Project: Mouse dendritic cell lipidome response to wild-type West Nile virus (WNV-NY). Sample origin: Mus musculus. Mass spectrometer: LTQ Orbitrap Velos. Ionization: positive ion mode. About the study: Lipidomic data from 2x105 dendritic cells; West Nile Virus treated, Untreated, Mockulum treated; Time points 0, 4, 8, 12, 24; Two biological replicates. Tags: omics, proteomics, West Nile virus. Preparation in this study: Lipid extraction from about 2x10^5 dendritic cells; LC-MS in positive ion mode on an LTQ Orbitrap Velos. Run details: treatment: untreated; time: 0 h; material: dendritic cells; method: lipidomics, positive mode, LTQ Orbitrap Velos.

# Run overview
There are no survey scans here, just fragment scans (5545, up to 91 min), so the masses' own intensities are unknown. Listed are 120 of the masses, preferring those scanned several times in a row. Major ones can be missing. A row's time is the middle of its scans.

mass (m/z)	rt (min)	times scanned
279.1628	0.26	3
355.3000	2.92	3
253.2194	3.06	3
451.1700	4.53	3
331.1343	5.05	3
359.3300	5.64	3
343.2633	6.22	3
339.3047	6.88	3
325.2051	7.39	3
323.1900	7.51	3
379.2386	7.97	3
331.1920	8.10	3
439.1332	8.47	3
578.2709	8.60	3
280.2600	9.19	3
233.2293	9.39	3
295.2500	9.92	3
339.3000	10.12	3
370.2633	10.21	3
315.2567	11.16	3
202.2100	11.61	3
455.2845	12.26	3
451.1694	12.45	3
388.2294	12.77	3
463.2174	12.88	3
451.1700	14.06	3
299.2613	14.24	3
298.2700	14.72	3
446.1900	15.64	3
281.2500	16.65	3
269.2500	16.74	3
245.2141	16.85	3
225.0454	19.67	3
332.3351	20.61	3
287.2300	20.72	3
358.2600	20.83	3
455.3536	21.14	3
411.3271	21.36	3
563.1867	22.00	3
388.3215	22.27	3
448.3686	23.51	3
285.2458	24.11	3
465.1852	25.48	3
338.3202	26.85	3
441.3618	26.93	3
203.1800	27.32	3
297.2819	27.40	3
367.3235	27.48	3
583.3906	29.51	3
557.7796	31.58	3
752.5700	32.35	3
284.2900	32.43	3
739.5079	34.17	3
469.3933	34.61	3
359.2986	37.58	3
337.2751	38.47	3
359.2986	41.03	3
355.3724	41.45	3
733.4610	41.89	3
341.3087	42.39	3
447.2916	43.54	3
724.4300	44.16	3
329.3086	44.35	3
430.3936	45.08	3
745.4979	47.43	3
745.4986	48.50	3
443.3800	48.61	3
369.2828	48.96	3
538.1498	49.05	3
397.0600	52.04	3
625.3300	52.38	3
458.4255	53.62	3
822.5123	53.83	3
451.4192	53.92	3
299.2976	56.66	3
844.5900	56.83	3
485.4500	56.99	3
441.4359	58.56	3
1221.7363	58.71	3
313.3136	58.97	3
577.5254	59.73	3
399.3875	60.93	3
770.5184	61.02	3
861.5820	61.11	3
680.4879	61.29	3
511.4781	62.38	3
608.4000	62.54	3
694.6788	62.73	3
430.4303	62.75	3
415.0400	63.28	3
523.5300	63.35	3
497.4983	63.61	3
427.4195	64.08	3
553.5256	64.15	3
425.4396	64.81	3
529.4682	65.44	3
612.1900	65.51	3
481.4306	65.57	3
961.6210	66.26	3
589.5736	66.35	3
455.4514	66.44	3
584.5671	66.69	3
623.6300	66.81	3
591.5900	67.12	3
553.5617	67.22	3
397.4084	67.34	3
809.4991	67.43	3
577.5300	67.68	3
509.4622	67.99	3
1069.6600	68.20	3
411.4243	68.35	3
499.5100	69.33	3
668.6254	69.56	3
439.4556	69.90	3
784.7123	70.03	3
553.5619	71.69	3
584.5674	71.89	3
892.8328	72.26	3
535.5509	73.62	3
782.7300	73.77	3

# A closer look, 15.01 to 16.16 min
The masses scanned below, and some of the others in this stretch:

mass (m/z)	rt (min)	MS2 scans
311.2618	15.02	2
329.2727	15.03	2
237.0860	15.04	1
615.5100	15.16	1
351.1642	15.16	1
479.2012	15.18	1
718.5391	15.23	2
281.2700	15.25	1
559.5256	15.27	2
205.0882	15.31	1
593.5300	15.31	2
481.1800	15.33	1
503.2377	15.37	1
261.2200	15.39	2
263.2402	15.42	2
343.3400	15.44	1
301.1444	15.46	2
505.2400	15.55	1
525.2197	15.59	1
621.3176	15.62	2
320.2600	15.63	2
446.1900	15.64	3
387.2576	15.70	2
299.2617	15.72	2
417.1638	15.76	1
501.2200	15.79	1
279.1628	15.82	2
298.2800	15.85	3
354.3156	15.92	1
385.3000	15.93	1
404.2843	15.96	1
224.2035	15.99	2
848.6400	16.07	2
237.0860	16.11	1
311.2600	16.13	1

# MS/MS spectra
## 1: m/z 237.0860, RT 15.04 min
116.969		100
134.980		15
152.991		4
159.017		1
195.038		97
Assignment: Probably not a sample metabolite as such: calcium adduct ion, CaC8H21O3S+. This scan alone may not settle the call. Estimated probability 0.81.

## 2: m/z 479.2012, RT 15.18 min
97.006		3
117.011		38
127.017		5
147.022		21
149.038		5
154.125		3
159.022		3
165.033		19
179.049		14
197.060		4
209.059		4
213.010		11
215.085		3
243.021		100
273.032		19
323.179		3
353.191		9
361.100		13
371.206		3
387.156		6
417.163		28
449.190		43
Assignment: Ion formula probably C21H37O8P2+. Estimated probability 0.68.
Assigned peaks: 127.017: C2H8O4P+; 147.022: C5H8O3P+; 149.038: C5H10O3P+; 165.033: C5H10O4P+; 179.049: C6H12O4P+; 213.010: C5H11O5P2+; 273.032: C7H15O7P2+; 353.191: C19H30O4P+; 361.100: C15H23O6P2+; 387.156: C18H29O5P2+ loss of C3H8O3; 417.163: C19H31O6P2+ loss of C2H6O2; 449.190: C20H35O7P2+ loss of CH2O

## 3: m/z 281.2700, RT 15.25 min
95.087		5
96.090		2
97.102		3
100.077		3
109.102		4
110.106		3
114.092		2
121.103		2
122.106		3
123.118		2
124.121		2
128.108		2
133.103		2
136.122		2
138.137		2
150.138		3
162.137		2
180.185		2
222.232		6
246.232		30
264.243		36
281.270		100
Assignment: The ion is C18H34NO+. What was isolated is the M+1 isotope of that ion.

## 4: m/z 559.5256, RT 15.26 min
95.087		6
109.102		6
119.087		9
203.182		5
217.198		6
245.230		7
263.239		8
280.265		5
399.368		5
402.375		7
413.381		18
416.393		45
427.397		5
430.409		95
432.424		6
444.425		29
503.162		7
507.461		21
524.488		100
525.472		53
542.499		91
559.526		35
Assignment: Ion formula probably C36H67N2O2+. This scan alone may not settle the call. Estimated probability 0.65.
Assigned peaks: 95.087: C7H11+; 109.102: C8H13+; 119.087: C9H11+; 203.182: C15H23+; 217.198: C16H25+; 245.230: C18H29+; 263.239: C18H31O+; 280.265: C18H34NO+; 399.368: C28H47O+; 402.375: C27H48NO+; 413.381: C29H49O+; 416.393: C28H50NO+; 427.397: C30H51O+; 430.409: C29H52NO+; 432.424: C29H54NO+; 444.425: C30H54NO+; 524.488: C36H62NO+ loss of H2O + NH3; 542.499: C36H64NO2+ loss of NH3; 559.526: C36H67N2O2+ (precursor)

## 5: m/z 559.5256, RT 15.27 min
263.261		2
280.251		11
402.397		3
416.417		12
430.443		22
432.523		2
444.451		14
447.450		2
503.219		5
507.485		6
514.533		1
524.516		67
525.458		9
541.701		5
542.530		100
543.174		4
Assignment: Ion formula probably C36H67N2O2+. This scan alone may not settle the call. Estimated probability 0.74.
Assigned peaks: 430.443: C30H56N+

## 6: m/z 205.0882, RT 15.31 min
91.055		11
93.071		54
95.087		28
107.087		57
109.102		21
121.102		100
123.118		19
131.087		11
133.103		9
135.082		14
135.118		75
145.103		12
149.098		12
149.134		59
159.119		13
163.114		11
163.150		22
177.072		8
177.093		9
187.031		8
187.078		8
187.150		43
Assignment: Ion formula probably C12H13O3+. This scan alone may not settle the call.

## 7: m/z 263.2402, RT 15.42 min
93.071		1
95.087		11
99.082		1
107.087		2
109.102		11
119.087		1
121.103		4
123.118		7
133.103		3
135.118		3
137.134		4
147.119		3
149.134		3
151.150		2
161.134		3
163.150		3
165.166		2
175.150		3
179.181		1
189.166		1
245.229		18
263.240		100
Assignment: C18H31O+; most likely C18H32O2 as [M+H-H2O]+. No structure assigned. Estimated probability 0.82. Likely class: Fatty Acyls.
Assigned peaks: 93.071: C7H9+; 95.087: C7H11+; 99.082: C6H11O+; 107.087: C8H11+; 109.102: C8H13+; 119.087: C9H11+; 121.103: C9H13+; 123.118: C9H15+; 133.103: C10H13+; 135.118: C10H15+; 137.134: C10H17+; 147.119: C11H15+; 149.134: C11H17+; 151.150: C11H19+; 161.134: C12H17+; 163.150: C12H19+; 165.166: C12H21+ loss of C6H10O; 175.150: C13H19+ loss of C5H12O; 179.181: C13H23+ loss of C5H8O; 189.166: C14H21+ loss of C4H10O; 245.229: C18H29+ loss of H2O; 263.240: C18H31O+ (precursor)

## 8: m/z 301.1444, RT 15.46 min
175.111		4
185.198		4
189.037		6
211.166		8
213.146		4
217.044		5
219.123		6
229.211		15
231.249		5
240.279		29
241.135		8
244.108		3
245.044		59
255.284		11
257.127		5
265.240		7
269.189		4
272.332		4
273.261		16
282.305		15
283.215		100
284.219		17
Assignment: Ion formula probably C16H22NaO4+. This scan alone may not settle the call. Some main peaks are unassigned, so the spectrum may be mixed.

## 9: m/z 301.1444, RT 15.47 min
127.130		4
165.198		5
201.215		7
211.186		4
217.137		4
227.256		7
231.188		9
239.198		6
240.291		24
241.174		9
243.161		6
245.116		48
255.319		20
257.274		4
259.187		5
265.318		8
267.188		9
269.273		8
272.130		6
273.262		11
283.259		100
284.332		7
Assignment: Ion formula probably C16H22NaO4+. This scan alone may not settle the call. Some main peaks are unassigned, so the spectrum may be mixed.

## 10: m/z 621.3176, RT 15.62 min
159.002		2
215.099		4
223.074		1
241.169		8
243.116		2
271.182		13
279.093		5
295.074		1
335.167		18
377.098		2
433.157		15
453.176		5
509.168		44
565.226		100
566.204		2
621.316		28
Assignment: The ion is C33H51O7P2+. This scan alone may not settle the call. Some main peaks are unassigned, so the spectrum may be mixed.

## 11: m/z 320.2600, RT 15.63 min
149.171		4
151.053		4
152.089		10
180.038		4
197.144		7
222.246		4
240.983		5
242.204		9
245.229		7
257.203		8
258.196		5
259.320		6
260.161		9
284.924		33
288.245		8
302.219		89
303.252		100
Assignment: The ion is C20H34NO2+. This scan alone may not settle the call.

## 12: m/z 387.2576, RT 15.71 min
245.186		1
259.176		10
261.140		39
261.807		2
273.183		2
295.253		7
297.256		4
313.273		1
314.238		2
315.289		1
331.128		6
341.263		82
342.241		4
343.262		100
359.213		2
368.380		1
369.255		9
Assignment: The ion is C24H35O4+. This scan alone may not settle the call. Some main peaks are unassigned, so the spectrum may be mixed.

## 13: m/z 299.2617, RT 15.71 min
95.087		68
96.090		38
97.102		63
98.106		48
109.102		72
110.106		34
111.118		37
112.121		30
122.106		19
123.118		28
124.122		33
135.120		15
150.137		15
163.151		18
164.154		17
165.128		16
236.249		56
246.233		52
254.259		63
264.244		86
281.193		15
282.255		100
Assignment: Ion formula probably C18H35O3+. This scan alone may not settle the call.

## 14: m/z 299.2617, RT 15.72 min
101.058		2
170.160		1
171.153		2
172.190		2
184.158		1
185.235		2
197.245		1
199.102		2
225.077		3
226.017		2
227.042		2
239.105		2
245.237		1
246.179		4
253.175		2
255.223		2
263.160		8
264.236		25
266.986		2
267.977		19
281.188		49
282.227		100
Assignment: Ion formula probably C18H35O3+. This scan alone may not settle the call. Some main peaks are unassigned, so the spectrum may be mixed.

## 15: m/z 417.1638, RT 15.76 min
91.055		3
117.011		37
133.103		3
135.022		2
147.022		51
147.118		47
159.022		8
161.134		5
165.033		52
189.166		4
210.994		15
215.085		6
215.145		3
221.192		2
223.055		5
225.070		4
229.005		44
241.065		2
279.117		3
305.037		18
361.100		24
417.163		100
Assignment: Ion formula probably C19H31O6P2+. Estimated probability 0.81.
Assigned peaks: 91.055: C7H7+; 133.103: C10H13+; 135.022: C4H8O3P+; 147.022: C5H8O3P+; 147.118: C11H15+; 159.022: C6H8O3P+; 161.134: C12H17+; 189.166: C14H21+; 215.145: C15H19O+; 221.192: C15H25O+; 305.037: C11H15O6P2+; 361.100: C15H23O6P2+ loss of C4H8; 417.163: C19H31O6P2+ (precursor)

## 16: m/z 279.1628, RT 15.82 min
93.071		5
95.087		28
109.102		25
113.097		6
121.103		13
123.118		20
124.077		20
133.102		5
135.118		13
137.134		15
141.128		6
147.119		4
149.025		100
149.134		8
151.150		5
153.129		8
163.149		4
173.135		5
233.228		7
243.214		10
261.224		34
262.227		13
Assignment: C16H23O4+; most likely C16H22O4 as [M+H]+. No structure assigned. Estimated probability 0.87. Likely class: Benzene and substituted derivatives. This scan alone may not settle the call.
Assigned peaks: 93.071: C7H9+; 95.087: C7H11+; 109.102: C8H13+; 113.097: C7H13O+; 121.103: C9H13+; 123.118: C9H15+; 133.102: C10H13+; 135.118: C10H15+; 137.134: C10H17+; 141.128: C9H17O+; 147.119: C11H15+; 149.025: C8H5O3+; 149.134: C11H17+; 151.150: C11H19+; 153.129: C10H17O+; 163.149: C12H19+; 173.135: C13H17+

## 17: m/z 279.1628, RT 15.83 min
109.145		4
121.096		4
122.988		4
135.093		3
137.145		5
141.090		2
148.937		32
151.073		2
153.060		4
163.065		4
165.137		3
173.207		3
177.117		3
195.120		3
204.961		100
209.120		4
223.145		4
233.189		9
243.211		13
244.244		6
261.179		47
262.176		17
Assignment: Ion formula probably C16H23O4+. This scan alone may not settle the call. Some main peaks are unassigned, so the spectrum may be mixed.

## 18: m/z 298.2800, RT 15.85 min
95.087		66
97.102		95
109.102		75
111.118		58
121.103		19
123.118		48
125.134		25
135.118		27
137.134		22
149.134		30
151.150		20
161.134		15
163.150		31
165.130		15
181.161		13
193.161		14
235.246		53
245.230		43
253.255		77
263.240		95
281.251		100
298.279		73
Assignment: Ion formula probably C18H36NO2+. Estimated probability 0.80.
Assigned peaks: 95.087: C7H11+; 97.102: C7H13+; 109.102: C8H13+; 111.118: C8H15+; 121.103: C9H13+; 123.118: C9H15+; 125.134: C9H17+; 135.118: C10H15+; 137.134: C10H17+; 149.134: C11H17+; 151.150: C11H19+; 161.134: C12H17+; 163.150: C12H19+; 181.161: C12H21O+; 235.246: C17H31+ loss of CH5NO2; 245.230: C18H29+ loss of 2 H2O + NH3; 253.255: C17H33O+ loss of CH3NO; 263.240: C18H31O+ loss of H2O + NH3; 281.251: C18H33O2+ loss of NH3; 298.279: C18H36NO2+ (precursor)

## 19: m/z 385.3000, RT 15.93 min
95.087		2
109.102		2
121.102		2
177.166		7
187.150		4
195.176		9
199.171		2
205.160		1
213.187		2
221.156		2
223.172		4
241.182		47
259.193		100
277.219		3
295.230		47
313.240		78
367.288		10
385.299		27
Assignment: Ion formula probably C22H41O5+. Estimated probability 0.64.
Assigned peaks: 177.166: C13H21+; 195.176: C13H23O+; 223.172: C14H23O2+; 241.182: C14H25O3+; 259.193: C14H27O4+; 295.230: C18H31O3+ loss of C4H10O2; 313.240: C18H33O4+ loss of C4H8O; 367.288: C22H39O4+ loss of H2O; 385.299: C22H41O5+ (precursor)
Candidates for C22H40O5 [M+H]+, with the chance of each: 0.13 O=C1CCCCCCCCCCCCC(=O)OCCCCOCCCCO1 (in silico); 0.87 other

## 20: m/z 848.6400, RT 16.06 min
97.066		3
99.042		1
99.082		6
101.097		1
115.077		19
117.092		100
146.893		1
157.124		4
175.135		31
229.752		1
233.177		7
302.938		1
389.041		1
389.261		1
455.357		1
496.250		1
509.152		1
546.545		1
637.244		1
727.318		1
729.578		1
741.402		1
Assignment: [M+NH4]+ of C42H86O15, probably CC(O)COC(C)COC(C)COC(C)COC(C)COC(C)COC(C)COC(C)COC(C)COC(C)COC(C)COC(C)COC(C)COC(C)CO. Estimated probability 0.77. Likely class: Organooxygen compounds.
Assigned peaks: 99.082: C6H11O+; 115.077: C6H11O2+; 117.092: C6H13O2+; 157.124: C9H17O2+; 175.135: C9H19O3+; 233.177: C12H25O4+
Candidates for C42H86O15 [M+NH4]+, with the chance of each: 0.77 CC(O)COC(C)COC(C)COC(C)COC(C)COC(C)COC(C)COC(C)COC(C)COC(C)COC(C)COC(C)COC(C)COC(C)CO; 0.23 other

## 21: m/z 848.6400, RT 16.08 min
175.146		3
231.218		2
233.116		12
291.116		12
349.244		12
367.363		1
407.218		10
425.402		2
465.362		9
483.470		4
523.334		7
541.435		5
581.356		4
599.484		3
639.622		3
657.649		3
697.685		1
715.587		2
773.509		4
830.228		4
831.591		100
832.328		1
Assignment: The ion is C42H90NO15+. This scan alone may not settle the call.

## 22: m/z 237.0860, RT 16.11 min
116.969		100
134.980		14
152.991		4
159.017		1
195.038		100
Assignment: Probably not a sample metabolite as such: calcium adduct ion, CaC8H21O3S+. This scan alone may not settle the call. Estimated probability 0.73.

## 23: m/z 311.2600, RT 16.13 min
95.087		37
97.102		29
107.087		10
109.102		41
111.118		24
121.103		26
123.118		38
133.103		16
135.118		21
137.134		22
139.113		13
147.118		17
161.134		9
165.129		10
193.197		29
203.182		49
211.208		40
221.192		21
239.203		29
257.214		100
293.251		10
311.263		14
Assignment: Ion formula probably C19H35O3+. Estimated probability 0.63.
Assigned peaks: 95.087: C7H11+; 97.102: C7H13+; 107.087: C8H11+; 109.102: C8H13+; 111.118: C8H15+; 121.103: C9H13+; 123.118: C9H15+; 133.103: C10H13+; 135.118: C10H15+; 137.134: C10H17+; 139.113: C9H15O+; 147.118: C11H15+; 161.134: C12H17+; 165.129: C11H17O+; 193.197: C14H25+; 211.208: C14H27O+; 221.192: C15H25O+ loss of C4H10O2; 239.203: C15H27O2+ loss of C4H8O; 257.214: C15H29O3+ loss of C4H6; 293.251: C19H33O2+ loss of H2O; 311.263: C19H35O3+ (precursor)

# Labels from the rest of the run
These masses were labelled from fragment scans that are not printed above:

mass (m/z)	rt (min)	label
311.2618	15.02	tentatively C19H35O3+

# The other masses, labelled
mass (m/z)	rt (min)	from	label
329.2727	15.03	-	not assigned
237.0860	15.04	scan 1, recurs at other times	probably a calcium adduct ion (perhaps background, or a peak's tail)
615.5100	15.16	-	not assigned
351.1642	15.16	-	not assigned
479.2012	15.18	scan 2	tentatively C21H37O8P2+
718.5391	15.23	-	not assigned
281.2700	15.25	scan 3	perhaps an isotope peak of C18H34NO+
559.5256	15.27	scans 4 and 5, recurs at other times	tentatively C36H67N2O2+ (perhaps background, or a peak's tail)
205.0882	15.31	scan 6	tentatively C12H13O3+
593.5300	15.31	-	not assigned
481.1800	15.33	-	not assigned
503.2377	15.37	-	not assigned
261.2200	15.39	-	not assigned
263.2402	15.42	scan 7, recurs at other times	probably C18H32O2 [M+H-H2O]+ (perhaps background, or a peak's tail)
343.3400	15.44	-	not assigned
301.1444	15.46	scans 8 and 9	tentatively C16H22NaO4+ (the spectrum may be mixed)
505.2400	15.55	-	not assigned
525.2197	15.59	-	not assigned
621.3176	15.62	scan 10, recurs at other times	probably C33H51O7P2+ (the spectrum may be mixed) (perhaps background, or a peak's tail)
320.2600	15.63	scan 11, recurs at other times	probably C20H34NO2+ (perhaps background, or a peak's tail)
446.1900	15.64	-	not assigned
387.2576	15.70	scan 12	probably C24H35O4+ (the spectrum may be mixed)
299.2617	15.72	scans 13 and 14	tentatively C18H35O3+
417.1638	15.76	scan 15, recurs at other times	tentatively C19H31O6P2+ (perhaps background, or a peak's tail)
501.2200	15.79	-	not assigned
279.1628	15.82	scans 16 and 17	probably C16H22O4 [M+H]+
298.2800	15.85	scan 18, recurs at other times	tentatively C18H36NO2+ (perhaps background, or a peak's tail)
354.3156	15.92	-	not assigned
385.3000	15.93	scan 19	tentatively C22H41O5+
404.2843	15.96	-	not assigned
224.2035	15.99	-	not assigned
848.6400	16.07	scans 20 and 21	likely CC(O)COC(C)COC(C)COC(C)COC(C)COC(C)COC(C)COC(C)COC(C)COC(C)COC(C)COC(C)COC(C)COC(C)CO, C42H86O15 [M+NH4]+, usually a lab contaminant
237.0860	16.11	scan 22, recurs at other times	probably a calcium adduct ion (perhaps background, or a peak's tail)
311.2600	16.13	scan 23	tentatively C19H35O3+